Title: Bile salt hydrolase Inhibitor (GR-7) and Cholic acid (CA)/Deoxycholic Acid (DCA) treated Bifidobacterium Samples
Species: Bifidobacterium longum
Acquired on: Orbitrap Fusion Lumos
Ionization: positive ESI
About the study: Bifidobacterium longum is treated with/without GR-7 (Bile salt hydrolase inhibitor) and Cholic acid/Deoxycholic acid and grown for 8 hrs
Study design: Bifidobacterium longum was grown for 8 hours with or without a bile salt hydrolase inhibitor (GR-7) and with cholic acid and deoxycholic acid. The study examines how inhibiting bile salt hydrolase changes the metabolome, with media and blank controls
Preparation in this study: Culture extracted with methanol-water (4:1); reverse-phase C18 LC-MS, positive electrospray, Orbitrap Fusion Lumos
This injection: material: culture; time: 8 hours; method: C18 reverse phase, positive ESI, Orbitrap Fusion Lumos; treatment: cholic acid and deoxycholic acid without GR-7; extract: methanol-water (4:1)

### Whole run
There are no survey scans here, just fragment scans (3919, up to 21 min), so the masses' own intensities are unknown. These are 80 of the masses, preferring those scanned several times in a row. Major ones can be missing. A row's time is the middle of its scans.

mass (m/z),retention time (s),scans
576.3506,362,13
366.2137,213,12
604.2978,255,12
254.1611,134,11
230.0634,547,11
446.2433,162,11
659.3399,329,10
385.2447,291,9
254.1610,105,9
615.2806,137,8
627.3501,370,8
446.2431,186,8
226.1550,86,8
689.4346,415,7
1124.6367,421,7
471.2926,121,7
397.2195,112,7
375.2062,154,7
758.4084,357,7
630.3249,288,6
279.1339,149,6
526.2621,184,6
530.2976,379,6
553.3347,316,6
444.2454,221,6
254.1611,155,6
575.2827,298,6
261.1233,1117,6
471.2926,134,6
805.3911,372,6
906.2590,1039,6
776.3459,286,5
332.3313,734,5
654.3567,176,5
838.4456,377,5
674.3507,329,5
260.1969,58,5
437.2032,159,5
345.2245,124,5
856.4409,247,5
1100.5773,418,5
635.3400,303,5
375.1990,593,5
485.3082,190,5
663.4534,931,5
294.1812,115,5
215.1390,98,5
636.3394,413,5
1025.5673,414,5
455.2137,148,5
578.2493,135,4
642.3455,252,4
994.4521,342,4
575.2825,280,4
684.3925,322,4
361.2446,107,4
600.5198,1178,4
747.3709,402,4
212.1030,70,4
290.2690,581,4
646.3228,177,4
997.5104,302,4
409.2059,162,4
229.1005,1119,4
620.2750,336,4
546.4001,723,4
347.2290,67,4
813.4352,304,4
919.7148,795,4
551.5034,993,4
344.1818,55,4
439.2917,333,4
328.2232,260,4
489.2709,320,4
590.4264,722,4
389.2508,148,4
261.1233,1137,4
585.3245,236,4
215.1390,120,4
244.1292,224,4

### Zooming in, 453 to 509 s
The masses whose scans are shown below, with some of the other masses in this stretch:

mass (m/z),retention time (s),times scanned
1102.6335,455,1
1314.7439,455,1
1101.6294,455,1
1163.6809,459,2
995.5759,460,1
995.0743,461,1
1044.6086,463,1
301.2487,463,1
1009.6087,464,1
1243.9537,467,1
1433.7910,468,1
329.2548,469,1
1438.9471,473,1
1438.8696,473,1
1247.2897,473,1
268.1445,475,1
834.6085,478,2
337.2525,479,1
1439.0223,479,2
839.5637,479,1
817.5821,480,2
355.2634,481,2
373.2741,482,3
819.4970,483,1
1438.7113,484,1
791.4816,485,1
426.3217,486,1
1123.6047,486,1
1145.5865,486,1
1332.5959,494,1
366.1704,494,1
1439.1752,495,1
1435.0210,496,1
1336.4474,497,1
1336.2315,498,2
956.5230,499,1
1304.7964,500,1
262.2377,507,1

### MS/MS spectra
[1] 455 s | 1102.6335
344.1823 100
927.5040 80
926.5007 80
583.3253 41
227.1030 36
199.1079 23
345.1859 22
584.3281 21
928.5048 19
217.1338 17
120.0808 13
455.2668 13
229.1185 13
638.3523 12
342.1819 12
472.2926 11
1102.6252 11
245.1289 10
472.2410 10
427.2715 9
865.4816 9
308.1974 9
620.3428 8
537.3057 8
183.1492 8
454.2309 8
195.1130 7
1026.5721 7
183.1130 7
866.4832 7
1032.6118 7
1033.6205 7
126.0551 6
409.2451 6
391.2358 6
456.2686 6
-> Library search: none. No confident formula. Low-mass fragments fit 126.0551 C6H8NO2+, 120.0808 C8H10N+.

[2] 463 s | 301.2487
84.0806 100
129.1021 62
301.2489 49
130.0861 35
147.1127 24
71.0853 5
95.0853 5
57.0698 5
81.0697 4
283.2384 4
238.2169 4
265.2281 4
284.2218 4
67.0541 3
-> Level 2: Lys-C10:0 | C16H32N2O3 | [M+H]+ | NCCCCC(NC(=O)CCCCCCCCC)C(=O)O Ambiguous: C10:0 N-Acyl Lysine (CCCCCCCCCC(=O)NCCCCC(N)C(=O)O) fits too.
Assigned peaks:
57.0698 = C4H9+
67.0541 = C5H7+
71.0853 = C5H11+
81.0697 = C6H9+
84.0806 = C5H10N+
95.0853 = C7H11+
129.1021 = C6H13N2O+
130.0861 = C6H12NO2+
147.1127 = C6H15N2O2+
238.2169 = C15H28NO+
265.2281 = C16H29N2O+
283.2384 = C16H31N2O2+
284.2218 = C16H30NO3+
301.2489 = C16H33N2O3+ (precursor)

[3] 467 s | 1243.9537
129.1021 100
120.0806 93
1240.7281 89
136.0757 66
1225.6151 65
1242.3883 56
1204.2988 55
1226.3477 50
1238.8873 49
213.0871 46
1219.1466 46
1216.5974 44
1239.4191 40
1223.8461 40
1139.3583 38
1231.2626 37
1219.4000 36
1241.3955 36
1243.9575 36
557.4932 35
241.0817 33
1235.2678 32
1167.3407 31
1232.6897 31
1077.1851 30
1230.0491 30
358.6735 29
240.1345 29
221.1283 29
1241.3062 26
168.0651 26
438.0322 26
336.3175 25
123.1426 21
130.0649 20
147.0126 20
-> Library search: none. No confident formula. Low-mass fragments fit 168.0651 C8H10NO3+, 136.0757 C8H10NO+, 130.0649 C9H8N+, 129.1021 C6H13N2O+, 120.0806 C8H10N+.

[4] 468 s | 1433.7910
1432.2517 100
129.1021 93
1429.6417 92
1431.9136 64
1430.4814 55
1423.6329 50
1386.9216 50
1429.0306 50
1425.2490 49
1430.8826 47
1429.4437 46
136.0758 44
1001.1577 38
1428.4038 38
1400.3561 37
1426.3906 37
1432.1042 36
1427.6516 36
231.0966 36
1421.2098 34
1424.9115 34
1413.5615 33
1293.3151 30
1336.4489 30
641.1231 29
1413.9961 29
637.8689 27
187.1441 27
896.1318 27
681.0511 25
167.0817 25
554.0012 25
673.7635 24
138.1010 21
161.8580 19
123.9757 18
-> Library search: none. No confident formula. Low-mass fragments fit 167.0817 C8H11N2O2+, 136.0758 C8H10NO+, 129.1021 C6H13N2O+.

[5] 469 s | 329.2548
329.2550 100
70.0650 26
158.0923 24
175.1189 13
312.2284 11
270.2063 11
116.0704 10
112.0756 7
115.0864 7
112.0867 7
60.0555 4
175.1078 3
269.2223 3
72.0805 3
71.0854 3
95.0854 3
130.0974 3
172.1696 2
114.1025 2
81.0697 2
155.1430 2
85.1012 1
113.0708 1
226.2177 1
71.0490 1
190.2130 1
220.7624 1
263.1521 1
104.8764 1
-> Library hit: C10:0 N-Acyl Arginine; C16H32N4O3; [M+H]+; CCCCCCCCCC(=O)NC(CCCN=C(N)N)C(=O)O.
Assigned peaks:
70.0650 = C4H8N+
71.0490 = C4H7O+
71.0854 = C5H11+ (piece *CCCCC)
72.0805 = C4H10N+
81.0697 = C6H9+
85.1012 = C6H13+ (piece *CCCCCC)
95.0854 = C7H11+
112.0867 = C5H10N3+
113.0708 = C5H9N2O+
114.1025 = C5H12N3+
115.0864 = C5H11N2O+
116.0704 = C5H10NO2+
130.0974 = C5H12N3O+
155.1430 = C10H19O+ (piece *C(=O)CCCCCCCCC)
158.0923 = C6H12N3O2+ (piece *C(CCCN=C(N)N)C(=O)O)
172.1696 = C10H22NO+ (piece *NC(=O)CCCCCCCCC)
175.1189 = C6H15N4O2+ (piece *NC(CCCN=C(N)N)C(=O)O)
269.2223 = C15H29N2O2+
270.2063 = C15H28NO3+ (piece *CCCC(NC(=O)CCCCCCCCC)C(=O)O)
312.2284 = C16H30N3O3+
329.2550 = C16H33N4O3+ (precursor)

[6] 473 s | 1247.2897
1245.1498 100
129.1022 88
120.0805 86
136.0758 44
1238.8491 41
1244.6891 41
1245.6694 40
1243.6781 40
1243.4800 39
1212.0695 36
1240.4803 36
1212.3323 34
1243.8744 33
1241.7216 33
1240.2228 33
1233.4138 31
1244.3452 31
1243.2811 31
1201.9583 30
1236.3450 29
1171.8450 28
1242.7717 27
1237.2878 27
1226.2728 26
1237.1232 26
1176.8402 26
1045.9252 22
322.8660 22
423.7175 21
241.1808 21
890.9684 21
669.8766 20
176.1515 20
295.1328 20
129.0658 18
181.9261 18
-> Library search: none. No confident formula. Low-mass fragments fit 136.0758 C8H10NO+, 129.1022 C6H13N2O+, 129.0658 C5H9N2O2+, 120.0805 C8H10N+.

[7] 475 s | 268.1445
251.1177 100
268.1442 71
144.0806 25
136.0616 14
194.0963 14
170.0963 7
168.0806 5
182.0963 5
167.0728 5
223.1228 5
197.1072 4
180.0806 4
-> C16H18N3O+; most likely C16H17N3O as [M+H]+. No structure assigned.
Assigned peaks:
144.0806 = C10H10N+
168.0806 = C12H10N+
170.0963 = C12H12N+
182.0963 = C13H12N+
194.0963 = C14H12N+
223.1228 = C15H15N2+
251.1177 = C16H15N2O+
268.1442 = C16H18N3O+ (precursor)
Possible structures for C16H17N3O [M+H]+ (probability):
NC(=O)C1=CN2CCc3c([nH]c4ccccc34)C2CC1 (in silico) 0.15
other 0.85

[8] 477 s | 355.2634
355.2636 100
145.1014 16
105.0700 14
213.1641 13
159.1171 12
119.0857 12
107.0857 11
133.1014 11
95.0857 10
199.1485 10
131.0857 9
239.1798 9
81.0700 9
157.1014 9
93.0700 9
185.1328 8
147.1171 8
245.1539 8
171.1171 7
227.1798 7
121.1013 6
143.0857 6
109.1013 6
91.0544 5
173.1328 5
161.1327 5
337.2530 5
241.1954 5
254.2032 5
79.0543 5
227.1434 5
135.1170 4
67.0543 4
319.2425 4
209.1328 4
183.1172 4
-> Ion formula C24H35O2+; adduct and structure open.
Assigned peaks:
67.0543 = C5H7+
79.0543 = C6H7+
81.0700 = C6H9+
91.0544 = C7H7+
93.0700 = C7H9+
95.0857 = C7H11+
105.0700 = C8H9+
107.0857 = C8H11+
109.1013 = C8H13+
119.0857 = C9H11+
121.1013 = C9H13+
131.0857 = C10H11+
133.1014 = C10H13+
135.1170 = C10H15+
143.0857 = C11H11+
145.1014 = C11H13+
147.1171 = C11H15+
157.1014 = C12H13+
159.1171 = C12H15+
161.1327 = C12H17+
171.1171 = C13H15+
173.1328 = C13H17+
183.1172 = C14H15+
185.1328 = C14H17+
199.1485 = C15H19+
209.1328 = C16H17+
213.1641 = C16H21+
227.1434 = C16H19O+
227.1798 = C17H23+
239.1798 = C18H23+
241.1954 = C18H25+
245.1539 = C16H21O2+
254.2032 = C19H26+•
319.2425 = C24H31+
337.2530 = C24H33O+
355.2636 = C24H35O2+ (precursor)

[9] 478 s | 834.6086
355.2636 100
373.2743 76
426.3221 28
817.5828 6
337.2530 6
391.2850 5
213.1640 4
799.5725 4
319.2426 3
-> Ion formula C48H84NO10+; adduct and structure open.
Assigned peaks:
213.1640 = C16H21+
337.2530 = C24H33O+
355.2636 = C24H35O2+
373.2743 = C24H37O3+
391.2850 = C24H39O4+
426.3221 = C24H44NO5+
817.5828 = C48H81O10+

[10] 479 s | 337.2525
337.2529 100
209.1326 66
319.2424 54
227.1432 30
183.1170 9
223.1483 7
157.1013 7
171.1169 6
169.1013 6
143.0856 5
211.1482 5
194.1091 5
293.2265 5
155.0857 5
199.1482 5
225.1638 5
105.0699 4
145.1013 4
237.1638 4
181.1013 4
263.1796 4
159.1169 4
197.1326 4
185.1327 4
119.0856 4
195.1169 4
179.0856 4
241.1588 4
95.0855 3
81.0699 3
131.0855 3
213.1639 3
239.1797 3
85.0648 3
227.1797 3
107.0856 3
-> Best ion formula, uncertain: C24H33O+.
Assigned peaks:
81.0699 = C6H9+
85.0648 = C5H9O+
95.0855 = C7H11+
105.0699 = C8H9+
107.0856 = C8H11+
119.0856 = C9H11+
131.0855 = C10H11+
143.0856 = C11H11+
145.1013 = C11H13+
155.0857 = C12H11+
157.1013 = C12H13+
159.1169 = C12H15+
169.1013 = C13H13+
171.1169 = C13H15+
179.0856 = C14H11+
181.1013 = C14H13+
183.1170 = C14H15+
185.1327 = C14H17+
195.1169 = C15H15+
197.1326 = C15H17+
199.1482 = C15H19+
209.1326 = C16H17+
211.1482 = C16H19+
213.1639 = C16H21+
223.1483 = C17H19+
225.1638 = C17H21+
227.1432 = C16H19O+
227.1797 = C17H23+
237.1638 = C18H21+
239.1797 = C18H23+
241.1588 = C17H21O+
263.1796 = C20H23+
293.2265 = C22H29+
319.2424 = C24H31+
337.2529 = C24H33O+ (precursor)

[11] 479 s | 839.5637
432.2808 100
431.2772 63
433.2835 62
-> Ion formula C48H80NaO10+; adduct and structure open.
Assigned peaks:
431.2772 = C24H40NaO5+
432.2808 = C33H36+•

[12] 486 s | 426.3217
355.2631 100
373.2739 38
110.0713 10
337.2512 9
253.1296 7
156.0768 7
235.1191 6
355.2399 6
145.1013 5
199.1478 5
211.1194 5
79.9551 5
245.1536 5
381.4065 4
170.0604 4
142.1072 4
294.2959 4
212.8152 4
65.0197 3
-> Tentatively cholic acid, CC(CCC(=O)O)C1CCC2C3C(O)CC4CC(O)CCC4(C)C3CC(O)C12C (C24H40O5, [M+NH4]+).
Assigned peaks:
145.1013 = C11H13+
170.0604 = C11H8NO+
199.1478 = C15H19+
355.2631 = C24H35O2+
373.2739 = C24H37O3+
Possible structures for C24H40O5 [M+NH4]+ (probability):
cholic acid, CC(CCC(=O)O)C1CCC2C3C(O)CC4CC(O)CCC4(C)C3CC(O)C12C 0.61
avicholic acid, CC(CCC(=O)O)C1C(O)CC2C3C(O)CC4CC(O)CCC4(C)C3CCC21C 0.04
other 0.35

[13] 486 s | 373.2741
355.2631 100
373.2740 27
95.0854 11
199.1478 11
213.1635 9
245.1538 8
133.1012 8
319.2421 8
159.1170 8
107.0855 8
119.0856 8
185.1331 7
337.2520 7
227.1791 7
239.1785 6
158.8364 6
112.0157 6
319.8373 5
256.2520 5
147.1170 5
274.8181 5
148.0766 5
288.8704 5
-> Elutes with scan 12, and the two masses fit one molecule, C24H40O5, as [M+NH4]+ there and [M+H-2H2O]+ here. That would make the ion C24H37O3+.
Assigned peaks:
95.0854 = C7H11+
107.0855 = C8H11+
119.0856 = C9H11+
133.1012 = C10H13+
147.1170 = C11H15+
159.1170 = C12H15+
185.1331 = C14H17+
199.1478 = C15H19+
213.1635 = C16H21+
227.1791 = C17H23+
239.1785 = C18H23+
245.1538 = C16H21O2+
319.2421 = C24H31+
337.2520 = C24H33O+
355.2631 = C24H35O2+
373.2740 = C24H37O3+ (precursor)

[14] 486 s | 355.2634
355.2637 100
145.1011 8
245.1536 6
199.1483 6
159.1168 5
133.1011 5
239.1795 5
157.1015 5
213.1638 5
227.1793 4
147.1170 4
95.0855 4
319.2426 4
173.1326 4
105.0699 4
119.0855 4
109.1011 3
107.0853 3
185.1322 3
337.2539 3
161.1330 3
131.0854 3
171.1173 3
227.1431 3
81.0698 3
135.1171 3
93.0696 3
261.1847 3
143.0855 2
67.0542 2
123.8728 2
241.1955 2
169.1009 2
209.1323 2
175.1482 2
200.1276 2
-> Ion formula C24H35O2+; adduct and structure open.
Assigned peaks:
67.0542 = C5H7+
81.0698 = C6H9+
93.0696 = C7H9+
95.0855 = C7H11+
105.0699 = C8H9+
107.0853 = C8H11+
109.1011 = C8H13+
119.0855 = C9H11+
131.0854 = C10H11+
133.1011 = C10H13+
135.1171 = C10H15+
143.0855 = C11H11+
145.1011 = C11H13+
147.1170 = C11H15+
157.1015 = C12H13+
159.1168 = C12H15+
161.1330 = C12H17+
169.1009 = C13H13+
171.1173 = C13H15+
173.1326 = C13H17+
175.1482 = C13H19+
185.1322 = C14H17+
199.1483 = C15H19+
209.1323 = C16H17+
213.1638 = C16H21+
227.1431 = C16H19O+
227.1793 = C17H23+
239.1795 = C18H23+
241.1955 = C18H25+
245.1536 = C16H21O2+
261.1847 = C17H25O2+
319.2426 = C24H31+
355.2637 = C24H35O2+ (precursor)

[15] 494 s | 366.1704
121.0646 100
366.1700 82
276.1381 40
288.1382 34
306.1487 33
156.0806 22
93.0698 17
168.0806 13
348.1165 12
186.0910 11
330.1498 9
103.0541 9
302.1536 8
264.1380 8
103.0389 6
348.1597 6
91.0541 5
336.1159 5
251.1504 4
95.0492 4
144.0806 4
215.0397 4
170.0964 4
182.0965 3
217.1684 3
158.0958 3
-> Ion formula C22H24NO4+; adduct and structure open.
Assigned peaks:
91.0541 = C7H7+
93.0698 = C7H9+
95.0492 = C6H7O+
103.0389 = C4H7O3+
103.0541 = C8H7+
121.0646 = C8H9O+
156.0806 = C11H10N+
168.0806 = C12H10N+
186.0910 = C12H12NO+
264.1380 = C18H18NO+
276.1381 = C19H18NO+
288.1382 = C20H18NO+
302.1536 = C21H20NO+
306.1487 = C20H20NO2+
348.1597 = C22H22NO3+
366.1700 = C22H24NO4+ (precursor)

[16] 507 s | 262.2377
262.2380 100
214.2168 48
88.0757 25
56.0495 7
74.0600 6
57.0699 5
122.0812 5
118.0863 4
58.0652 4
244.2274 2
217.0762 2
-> Ion formula C14H32NO3+; adduct and structure open.
Assigned peaks:
56.0495 = C3H6N+
57.0699 = C4H9+
58.0652 = C3H8N+
74.0600 = C3H8NO+
88.0757 = C4H10NO+
118.0863 = C5H12NO2+
122.0812 = C4H12NO3+
214.2168 = C13H28NO+
244.2274 = C14H30NO2+
262.2380 = C14H32NO3+ (precursor)

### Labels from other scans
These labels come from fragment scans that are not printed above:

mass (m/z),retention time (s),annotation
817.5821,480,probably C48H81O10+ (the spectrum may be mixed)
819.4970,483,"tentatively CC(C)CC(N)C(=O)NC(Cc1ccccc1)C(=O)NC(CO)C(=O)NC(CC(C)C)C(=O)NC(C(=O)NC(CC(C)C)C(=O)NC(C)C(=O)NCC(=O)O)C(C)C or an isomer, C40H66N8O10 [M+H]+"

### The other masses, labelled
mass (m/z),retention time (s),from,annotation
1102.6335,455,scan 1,unlabelled
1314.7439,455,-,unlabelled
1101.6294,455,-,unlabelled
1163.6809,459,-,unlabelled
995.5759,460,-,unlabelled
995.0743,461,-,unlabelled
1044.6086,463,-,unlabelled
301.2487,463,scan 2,"putatively Lys-C10:0 or an isomer, C16H32N2O3 [M+H]+"
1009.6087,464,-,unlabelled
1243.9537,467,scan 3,unlabelled
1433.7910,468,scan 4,unlabelled
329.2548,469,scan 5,"putatively C10:0 N-Acyl Arginine, C16H32N4O3 [M+H]+"
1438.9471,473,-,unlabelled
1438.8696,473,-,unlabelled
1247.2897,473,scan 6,unlabelled
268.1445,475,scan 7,probably C16H17N3O [M+H]+
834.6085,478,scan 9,C48H84NO10+
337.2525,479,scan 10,tentatively C24H33O+
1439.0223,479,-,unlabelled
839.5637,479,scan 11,C48H80NaO10+
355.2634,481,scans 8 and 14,C24H35O2+
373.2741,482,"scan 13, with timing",probably [M+H-2H2O]+ of the molecule that gives 426.3217 (tentatively cholic acid)
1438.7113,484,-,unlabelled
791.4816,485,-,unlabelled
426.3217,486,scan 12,"tentatively cholic acid, C24H40O5 [M+NH4]+"
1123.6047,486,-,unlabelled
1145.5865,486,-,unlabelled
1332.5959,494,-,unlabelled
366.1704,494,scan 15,C22H24NO4+
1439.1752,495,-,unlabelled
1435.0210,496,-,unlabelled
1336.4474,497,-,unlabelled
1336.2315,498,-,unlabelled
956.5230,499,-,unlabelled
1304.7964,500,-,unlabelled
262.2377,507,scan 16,C14H32NO3+

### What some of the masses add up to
- At 486 s, 2 masses probably come from one molecule, tentatively cholic acid (C24H40O5): 426.3217 [M+NH4]+ and 373.2741 [M+H-2H2O]+.